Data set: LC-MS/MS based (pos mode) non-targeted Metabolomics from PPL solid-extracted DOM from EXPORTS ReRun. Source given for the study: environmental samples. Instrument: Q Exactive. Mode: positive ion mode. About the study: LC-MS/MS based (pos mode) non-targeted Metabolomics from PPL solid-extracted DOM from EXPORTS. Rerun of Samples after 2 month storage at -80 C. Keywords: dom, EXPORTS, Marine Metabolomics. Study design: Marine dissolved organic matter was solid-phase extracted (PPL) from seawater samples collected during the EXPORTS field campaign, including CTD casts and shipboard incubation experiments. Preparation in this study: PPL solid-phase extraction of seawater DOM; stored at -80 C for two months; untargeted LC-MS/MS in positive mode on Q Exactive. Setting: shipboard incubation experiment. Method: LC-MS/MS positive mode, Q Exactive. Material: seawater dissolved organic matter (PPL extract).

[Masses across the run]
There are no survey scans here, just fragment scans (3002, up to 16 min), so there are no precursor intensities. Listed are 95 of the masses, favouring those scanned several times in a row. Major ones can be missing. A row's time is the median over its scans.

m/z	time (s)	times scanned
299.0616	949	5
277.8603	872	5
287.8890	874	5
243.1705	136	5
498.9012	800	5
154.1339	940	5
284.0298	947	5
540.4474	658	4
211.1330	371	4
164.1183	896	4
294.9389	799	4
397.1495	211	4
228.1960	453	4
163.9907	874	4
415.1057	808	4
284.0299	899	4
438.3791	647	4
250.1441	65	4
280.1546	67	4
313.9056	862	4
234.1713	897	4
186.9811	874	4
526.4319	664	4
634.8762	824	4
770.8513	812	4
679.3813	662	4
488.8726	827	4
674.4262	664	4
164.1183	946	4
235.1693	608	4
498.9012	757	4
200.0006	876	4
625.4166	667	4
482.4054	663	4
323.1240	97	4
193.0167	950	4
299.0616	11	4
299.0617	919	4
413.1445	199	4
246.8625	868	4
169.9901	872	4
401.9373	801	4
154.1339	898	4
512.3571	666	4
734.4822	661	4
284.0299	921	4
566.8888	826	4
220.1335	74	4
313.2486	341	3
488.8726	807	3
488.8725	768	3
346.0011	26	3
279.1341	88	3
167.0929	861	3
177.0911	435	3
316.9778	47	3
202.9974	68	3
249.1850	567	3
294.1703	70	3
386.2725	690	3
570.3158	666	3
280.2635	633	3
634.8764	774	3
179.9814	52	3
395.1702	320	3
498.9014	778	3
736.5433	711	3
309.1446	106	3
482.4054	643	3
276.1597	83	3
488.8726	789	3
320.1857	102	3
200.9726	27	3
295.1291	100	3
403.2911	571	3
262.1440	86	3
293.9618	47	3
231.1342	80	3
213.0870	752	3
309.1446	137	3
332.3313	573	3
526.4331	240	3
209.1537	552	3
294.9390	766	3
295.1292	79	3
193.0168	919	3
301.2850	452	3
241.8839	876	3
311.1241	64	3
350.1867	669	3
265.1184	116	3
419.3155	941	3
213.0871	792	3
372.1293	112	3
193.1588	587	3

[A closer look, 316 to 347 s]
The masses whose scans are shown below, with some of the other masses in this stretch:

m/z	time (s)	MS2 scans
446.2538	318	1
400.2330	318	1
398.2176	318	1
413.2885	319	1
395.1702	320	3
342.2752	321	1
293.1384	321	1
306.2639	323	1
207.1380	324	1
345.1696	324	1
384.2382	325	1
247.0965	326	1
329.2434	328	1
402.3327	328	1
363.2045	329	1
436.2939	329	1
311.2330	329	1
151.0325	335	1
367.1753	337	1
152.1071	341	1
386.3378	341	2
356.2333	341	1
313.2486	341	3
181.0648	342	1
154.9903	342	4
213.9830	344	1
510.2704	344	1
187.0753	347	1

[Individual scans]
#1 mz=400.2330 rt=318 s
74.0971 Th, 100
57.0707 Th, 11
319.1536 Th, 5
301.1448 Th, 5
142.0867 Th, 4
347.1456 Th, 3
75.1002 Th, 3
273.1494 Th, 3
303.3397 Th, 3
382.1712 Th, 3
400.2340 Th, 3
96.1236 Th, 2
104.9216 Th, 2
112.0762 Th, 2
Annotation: Best ion formula, uncertain: C20H34NO7+. Another ion of the same compound would help confirm this.
Peak assignments: m/z 400.2340 C20H34NO7+ precursor; m/z 301.1448 C18H21O4+; m/z 74.0971 C4H12N+; m/z 57.0707 C4H9+

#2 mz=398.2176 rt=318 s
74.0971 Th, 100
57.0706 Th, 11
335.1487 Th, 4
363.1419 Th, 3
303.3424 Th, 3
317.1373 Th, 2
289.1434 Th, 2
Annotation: Best ion formula, uncertain: C20H32NO7+.
Peak assignments: m/z 74.0971 C4H12N+; m/z 57.0706 C4H9+

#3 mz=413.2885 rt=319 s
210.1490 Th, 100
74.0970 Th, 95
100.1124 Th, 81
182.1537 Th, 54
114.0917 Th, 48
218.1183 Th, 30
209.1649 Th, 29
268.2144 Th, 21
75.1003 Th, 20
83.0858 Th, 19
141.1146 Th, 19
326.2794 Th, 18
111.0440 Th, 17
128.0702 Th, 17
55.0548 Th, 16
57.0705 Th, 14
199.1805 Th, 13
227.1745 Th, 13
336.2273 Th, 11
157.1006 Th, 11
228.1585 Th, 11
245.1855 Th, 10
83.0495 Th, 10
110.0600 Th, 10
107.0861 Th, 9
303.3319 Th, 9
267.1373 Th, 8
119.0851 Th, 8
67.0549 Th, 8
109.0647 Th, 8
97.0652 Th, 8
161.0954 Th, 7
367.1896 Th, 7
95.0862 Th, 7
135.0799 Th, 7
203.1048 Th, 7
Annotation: Fragments with one fitting formula: 114.0917 C6H12NO+, 111.0440 C6H7O2+, 110.0600 C6H8NO+, 109.0647 C7H9O+, 107.0861 C8H11+, 100.1124 C6H14N+, 97.0652 C6H9O+, 95.0862 C7H11+, 83.0858 C6H11+, 83.0495 C5H7O+, 74.0970 C4H12N+, 57.0705 C4H9+, 55.0548 C4H7+.

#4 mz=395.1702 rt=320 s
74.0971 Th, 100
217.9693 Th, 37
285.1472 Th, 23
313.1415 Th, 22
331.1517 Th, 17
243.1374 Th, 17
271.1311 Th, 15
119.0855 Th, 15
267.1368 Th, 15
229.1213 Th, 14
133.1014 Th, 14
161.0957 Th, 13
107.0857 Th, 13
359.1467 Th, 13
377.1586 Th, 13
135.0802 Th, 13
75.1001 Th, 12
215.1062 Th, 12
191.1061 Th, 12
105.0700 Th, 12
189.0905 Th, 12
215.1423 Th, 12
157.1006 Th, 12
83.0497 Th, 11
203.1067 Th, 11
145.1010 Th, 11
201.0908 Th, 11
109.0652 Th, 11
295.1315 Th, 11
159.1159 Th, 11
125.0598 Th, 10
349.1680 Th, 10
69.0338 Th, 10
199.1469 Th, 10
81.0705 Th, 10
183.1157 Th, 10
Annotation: C20H27O8+; most likely C20H26O8 as [M+H]+. No structure assigned.

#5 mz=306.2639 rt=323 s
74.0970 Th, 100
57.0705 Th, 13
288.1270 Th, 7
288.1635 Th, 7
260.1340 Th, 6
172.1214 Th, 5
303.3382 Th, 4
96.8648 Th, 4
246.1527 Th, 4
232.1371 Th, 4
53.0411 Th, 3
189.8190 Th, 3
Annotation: Formula candidates: C16H36NO4+, score 0.65. If C16H36NO4+: fragment formulas: 74.0970 C4H12N+, 57.0705 C4H9+.

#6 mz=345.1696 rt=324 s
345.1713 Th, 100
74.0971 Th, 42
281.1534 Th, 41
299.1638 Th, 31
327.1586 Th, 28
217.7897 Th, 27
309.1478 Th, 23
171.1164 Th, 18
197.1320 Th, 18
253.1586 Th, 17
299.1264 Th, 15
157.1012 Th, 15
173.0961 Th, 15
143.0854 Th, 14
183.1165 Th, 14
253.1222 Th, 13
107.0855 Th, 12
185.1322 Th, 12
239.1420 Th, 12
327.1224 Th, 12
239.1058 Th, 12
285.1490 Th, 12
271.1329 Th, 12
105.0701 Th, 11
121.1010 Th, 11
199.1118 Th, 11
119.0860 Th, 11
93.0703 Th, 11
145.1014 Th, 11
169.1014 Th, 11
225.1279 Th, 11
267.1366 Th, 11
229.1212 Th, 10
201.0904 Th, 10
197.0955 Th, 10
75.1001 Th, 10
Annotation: The ion is C20H25O5+.

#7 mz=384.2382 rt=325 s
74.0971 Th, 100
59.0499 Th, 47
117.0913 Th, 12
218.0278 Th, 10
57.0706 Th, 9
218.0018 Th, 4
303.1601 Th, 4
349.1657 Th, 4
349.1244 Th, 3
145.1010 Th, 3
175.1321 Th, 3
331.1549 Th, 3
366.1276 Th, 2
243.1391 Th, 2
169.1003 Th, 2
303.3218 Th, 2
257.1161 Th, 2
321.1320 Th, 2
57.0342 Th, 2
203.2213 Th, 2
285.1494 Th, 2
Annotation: Best ion formula, uncertain: C20H34NO6+.
Peak assignments: m/z 117.0913 C6H13O2+; m/z 74.0971 C4H12N+; m/z 59.0499 C3H7O+; m/z 57.0706 C4H9+

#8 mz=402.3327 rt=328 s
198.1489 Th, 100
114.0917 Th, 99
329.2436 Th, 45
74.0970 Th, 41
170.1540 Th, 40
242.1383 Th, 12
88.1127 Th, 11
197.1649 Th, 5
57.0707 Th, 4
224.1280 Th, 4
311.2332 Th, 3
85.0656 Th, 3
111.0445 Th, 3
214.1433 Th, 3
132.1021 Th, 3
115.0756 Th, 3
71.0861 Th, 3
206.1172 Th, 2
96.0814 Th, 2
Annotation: Fragments with one fitting formula: 170.1540 C10H20NO+, 114.0917 C6H12NO+, 88.1127 C5H14N+, 74.0970 C4H12N+. Formula candidates: C21H44N3O4+, score 0.14.

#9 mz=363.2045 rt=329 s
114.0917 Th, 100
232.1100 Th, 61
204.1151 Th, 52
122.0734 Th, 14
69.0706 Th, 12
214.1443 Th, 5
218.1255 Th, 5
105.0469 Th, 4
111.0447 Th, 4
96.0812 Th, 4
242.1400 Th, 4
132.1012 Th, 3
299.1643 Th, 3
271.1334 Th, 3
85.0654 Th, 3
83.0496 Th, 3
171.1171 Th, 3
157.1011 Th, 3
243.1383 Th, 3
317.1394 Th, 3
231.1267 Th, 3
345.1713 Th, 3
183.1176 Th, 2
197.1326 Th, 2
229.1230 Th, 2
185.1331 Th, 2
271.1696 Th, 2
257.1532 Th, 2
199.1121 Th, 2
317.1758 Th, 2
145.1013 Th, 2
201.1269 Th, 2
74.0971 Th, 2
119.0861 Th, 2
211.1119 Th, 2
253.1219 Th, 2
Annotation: Reads as calcium adduct ion (CaC14H33N3O5+).

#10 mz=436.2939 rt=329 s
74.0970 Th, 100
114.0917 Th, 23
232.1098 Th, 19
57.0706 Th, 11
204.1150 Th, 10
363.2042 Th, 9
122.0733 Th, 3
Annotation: Fragments with one fitting formula: 114.0917 C6H12NO+, 74.0970 C4H12N+.

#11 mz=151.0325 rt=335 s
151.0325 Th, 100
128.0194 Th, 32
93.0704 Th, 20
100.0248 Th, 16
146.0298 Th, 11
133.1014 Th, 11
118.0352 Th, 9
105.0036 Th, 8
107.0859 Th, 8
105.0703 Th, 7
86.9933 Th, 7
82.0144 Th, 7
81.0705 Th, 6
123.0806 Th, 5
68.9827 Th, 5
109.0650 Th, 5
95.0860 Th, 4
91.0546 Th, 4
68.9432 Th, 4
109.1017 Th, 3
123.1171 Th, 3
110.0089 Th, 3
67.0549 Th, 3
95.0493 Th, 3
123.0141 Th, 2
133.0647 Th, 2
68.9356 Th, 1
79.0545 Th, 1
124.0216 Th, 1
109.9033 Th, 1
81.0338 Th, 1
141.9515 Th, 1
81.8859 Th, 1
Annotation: Fragments with one fitting formula: 91.0546 C7H7+.

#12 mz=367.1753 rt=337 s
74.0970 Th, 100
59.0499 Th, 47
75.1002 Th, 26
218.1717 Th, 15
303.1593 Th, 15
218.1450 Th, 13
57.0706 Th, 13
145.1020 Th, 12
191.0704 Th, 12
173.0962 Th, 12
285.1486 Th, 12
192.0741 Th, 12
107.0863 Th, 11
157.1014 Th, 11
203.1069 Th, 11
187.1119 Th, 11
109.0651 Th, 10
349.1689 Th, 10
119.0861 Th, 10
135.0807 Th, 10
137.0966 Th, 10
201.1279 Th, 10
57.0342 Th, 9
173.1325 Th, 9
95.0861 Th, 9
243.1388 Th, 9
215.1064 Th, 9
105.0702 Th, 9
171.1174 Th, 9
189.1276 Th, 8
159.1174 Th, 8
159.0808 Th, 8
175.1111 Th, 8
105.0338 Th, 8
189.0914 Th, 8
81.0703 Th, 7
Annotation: C19H27O7+; most likely C19H26O7 as [M+H]+. No structure assigned.
Peak assignments: m/z 303.1593 C18H23O4+ (CH2O2 + H2O lost); m/z 285.1486 C18H21O3+; m/z 243.1388 C16H19O2+; m/z 215.1064 C14H15O2+; m/z 203.1069 C13H15O2+; m/z 201.1279 C14H17O+; m/z 191.0704 C11H11O3+; m/z 189.1276 C13H17O+; m/z 189.0914 C12H13O2+; m/z 187.1119 C13H15O+; m/z 173.1325 C13H17+; m/z 173.0962 C12H13O+; m/z 171.1174 C13H15+; m/z 159.1174 C12H15+; m/z 159.0808 C11H11O+; m/z 157.1014 C12H13+; m/z 145.1020 C11H13+; m/z 137.0966 C9H13O+; m/z 135.0807 C9H11O+; m/z 119.0861 C9H11+; m/z 109.0651 C7H9O+; m/z 107.0863 C8H11+; m/z 105.0702 C8H9+; m/z 105.0338 C7H5O+; m/z 95.0861 C7H11+; m/z 81.0703 C6H9+; m/z 59.0499 C3H7O+; m/z 57.0706 C4H9+; m/z 57.0342 C3H5O+

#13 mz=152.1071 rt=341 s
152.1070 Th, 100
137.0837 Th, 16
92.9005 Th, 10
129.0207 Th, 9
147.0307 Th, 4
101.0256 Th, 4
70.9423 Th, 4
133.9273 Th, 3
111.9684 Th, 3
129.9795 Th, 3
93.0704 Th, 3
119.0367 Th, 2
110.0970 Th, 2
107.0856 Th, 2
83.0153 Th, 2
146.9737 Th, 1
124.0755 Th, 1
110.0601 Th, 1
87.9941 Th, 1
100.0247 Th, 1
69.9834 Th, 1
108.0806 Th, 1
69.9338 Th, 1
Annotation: The ion is C9H14NO+.

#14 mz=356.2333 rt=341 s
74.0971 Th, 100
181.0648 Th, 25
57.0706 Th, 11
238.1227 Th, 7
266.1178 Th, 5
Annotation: Fragments with one fitting formula: 74.0971 C4H12N+. Formula candidates: C21H30N3O2+, score 0.39.

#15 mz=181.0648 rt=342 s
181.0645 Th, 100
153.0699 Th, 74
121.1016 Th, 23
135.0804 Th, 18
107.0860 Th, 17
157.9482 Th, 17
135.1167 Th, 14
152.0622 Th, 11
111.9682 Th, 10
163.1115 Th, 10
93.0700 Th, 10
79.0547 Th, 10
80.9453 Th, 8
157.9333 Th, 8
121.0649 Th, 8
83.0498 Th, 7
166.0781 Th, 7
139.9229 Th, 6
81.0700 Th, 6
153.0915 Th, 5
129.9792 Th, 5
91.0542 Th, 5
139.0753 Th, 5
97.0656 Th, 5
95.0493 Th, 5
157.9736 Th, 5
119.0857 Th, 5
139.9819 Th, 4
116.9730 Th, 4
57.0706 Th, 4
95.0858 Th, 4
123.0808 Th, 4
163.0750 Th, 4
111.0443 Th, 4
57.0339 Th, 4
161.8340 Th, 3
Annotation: Best ion formula, uncertain: C13H9O+.

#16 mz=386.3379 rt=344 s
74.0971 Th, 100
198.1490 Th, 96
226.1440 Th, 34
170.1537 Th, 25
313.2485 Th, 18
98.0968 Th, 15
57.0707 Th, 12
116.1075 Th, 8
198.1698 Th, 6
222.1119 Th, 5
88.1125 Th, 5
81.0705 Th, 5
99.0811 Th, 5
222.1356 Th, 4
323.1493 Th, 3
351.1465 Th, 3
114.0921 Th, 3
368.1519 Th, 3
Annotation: Formula candidates: C21H44N3O3+, score 0.58. If right, neutral C21H43N3O3, [M+H]+. If C21H44N3O3+: assigned ions: 313.2485 C17H33N2O3+, 198.1490 C11H20NO2+, 170.1537 C10H20NO+, 116.1075 C6H14NO+, 99.0811 C6H11O+, 98.0968 C6H12N+, 88.1125 C5H14N+, 81.0705 C6H9+, 74.0971 C4H12N+, 57.0707 C4H9+.

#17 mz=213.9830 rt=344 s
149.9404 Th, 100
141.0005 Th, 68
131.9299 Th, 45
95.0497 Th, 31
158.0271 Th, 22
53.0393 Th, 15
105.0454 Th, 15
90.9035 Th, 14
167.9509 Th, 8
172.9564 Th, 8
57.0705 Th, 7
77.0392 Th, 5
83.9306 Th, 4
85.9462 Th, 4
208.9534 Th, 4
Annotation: No annotation.

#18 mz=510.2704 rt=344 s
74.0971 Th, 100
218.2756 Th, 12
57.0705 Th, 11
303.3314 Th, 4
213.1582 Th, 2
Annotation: Fragments with one fitting formula: 74.0971 C4H12N+. Formula candidates: C26H40NO9+, score 0.23.

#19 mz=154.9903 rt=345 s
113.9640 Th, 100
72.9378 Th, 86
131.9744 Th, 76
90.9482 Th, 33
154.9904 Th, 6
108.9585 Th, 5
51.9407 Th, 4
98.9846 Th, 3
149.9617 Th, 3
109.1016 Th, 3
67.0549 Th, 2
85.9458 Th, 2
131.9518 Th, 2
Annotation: Likely inorganic or metal-containing ion.

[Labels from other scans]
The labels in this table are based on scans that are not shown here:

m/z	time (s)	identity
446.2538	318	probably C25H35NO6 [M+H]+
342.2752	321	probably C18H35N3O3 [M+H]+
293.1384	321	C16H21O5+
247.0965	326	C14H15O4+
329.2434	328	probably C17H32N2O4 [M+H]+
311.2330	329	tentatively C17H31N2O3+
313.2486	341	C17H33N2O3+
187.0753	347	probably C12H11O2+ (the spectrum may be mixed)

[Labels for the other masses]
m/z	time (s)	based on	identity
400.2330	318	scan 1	tentatively C20H34NO7+
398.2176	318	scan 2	tentatively C20H32NO7+
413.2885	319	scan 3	no label
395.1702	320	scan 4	probably C20H26O8 [M+H]+
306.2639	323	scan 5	no label
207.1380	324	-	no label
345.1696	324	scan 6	probably C20H25O5+
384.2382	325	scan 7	tentatively C20H34NO6+
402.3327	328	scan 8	no label
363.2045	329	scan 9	probably a calcium adduct ion
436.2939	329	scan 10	no label
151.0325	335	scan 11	no label
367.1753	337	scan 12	probably C19H26O7 [M+H]+
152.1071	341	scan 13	probably C9H14NO+
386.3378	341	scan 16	no label
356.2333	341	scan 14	no label
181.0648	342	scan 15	tentatively C13H9O+
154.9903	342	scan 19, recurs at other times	probably an inorganic or metal-containing ion (perhaps background, or a peak's tail)
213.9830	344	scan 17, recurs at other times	no label (perhaps background, or a peak's tail)
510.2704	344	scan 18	no label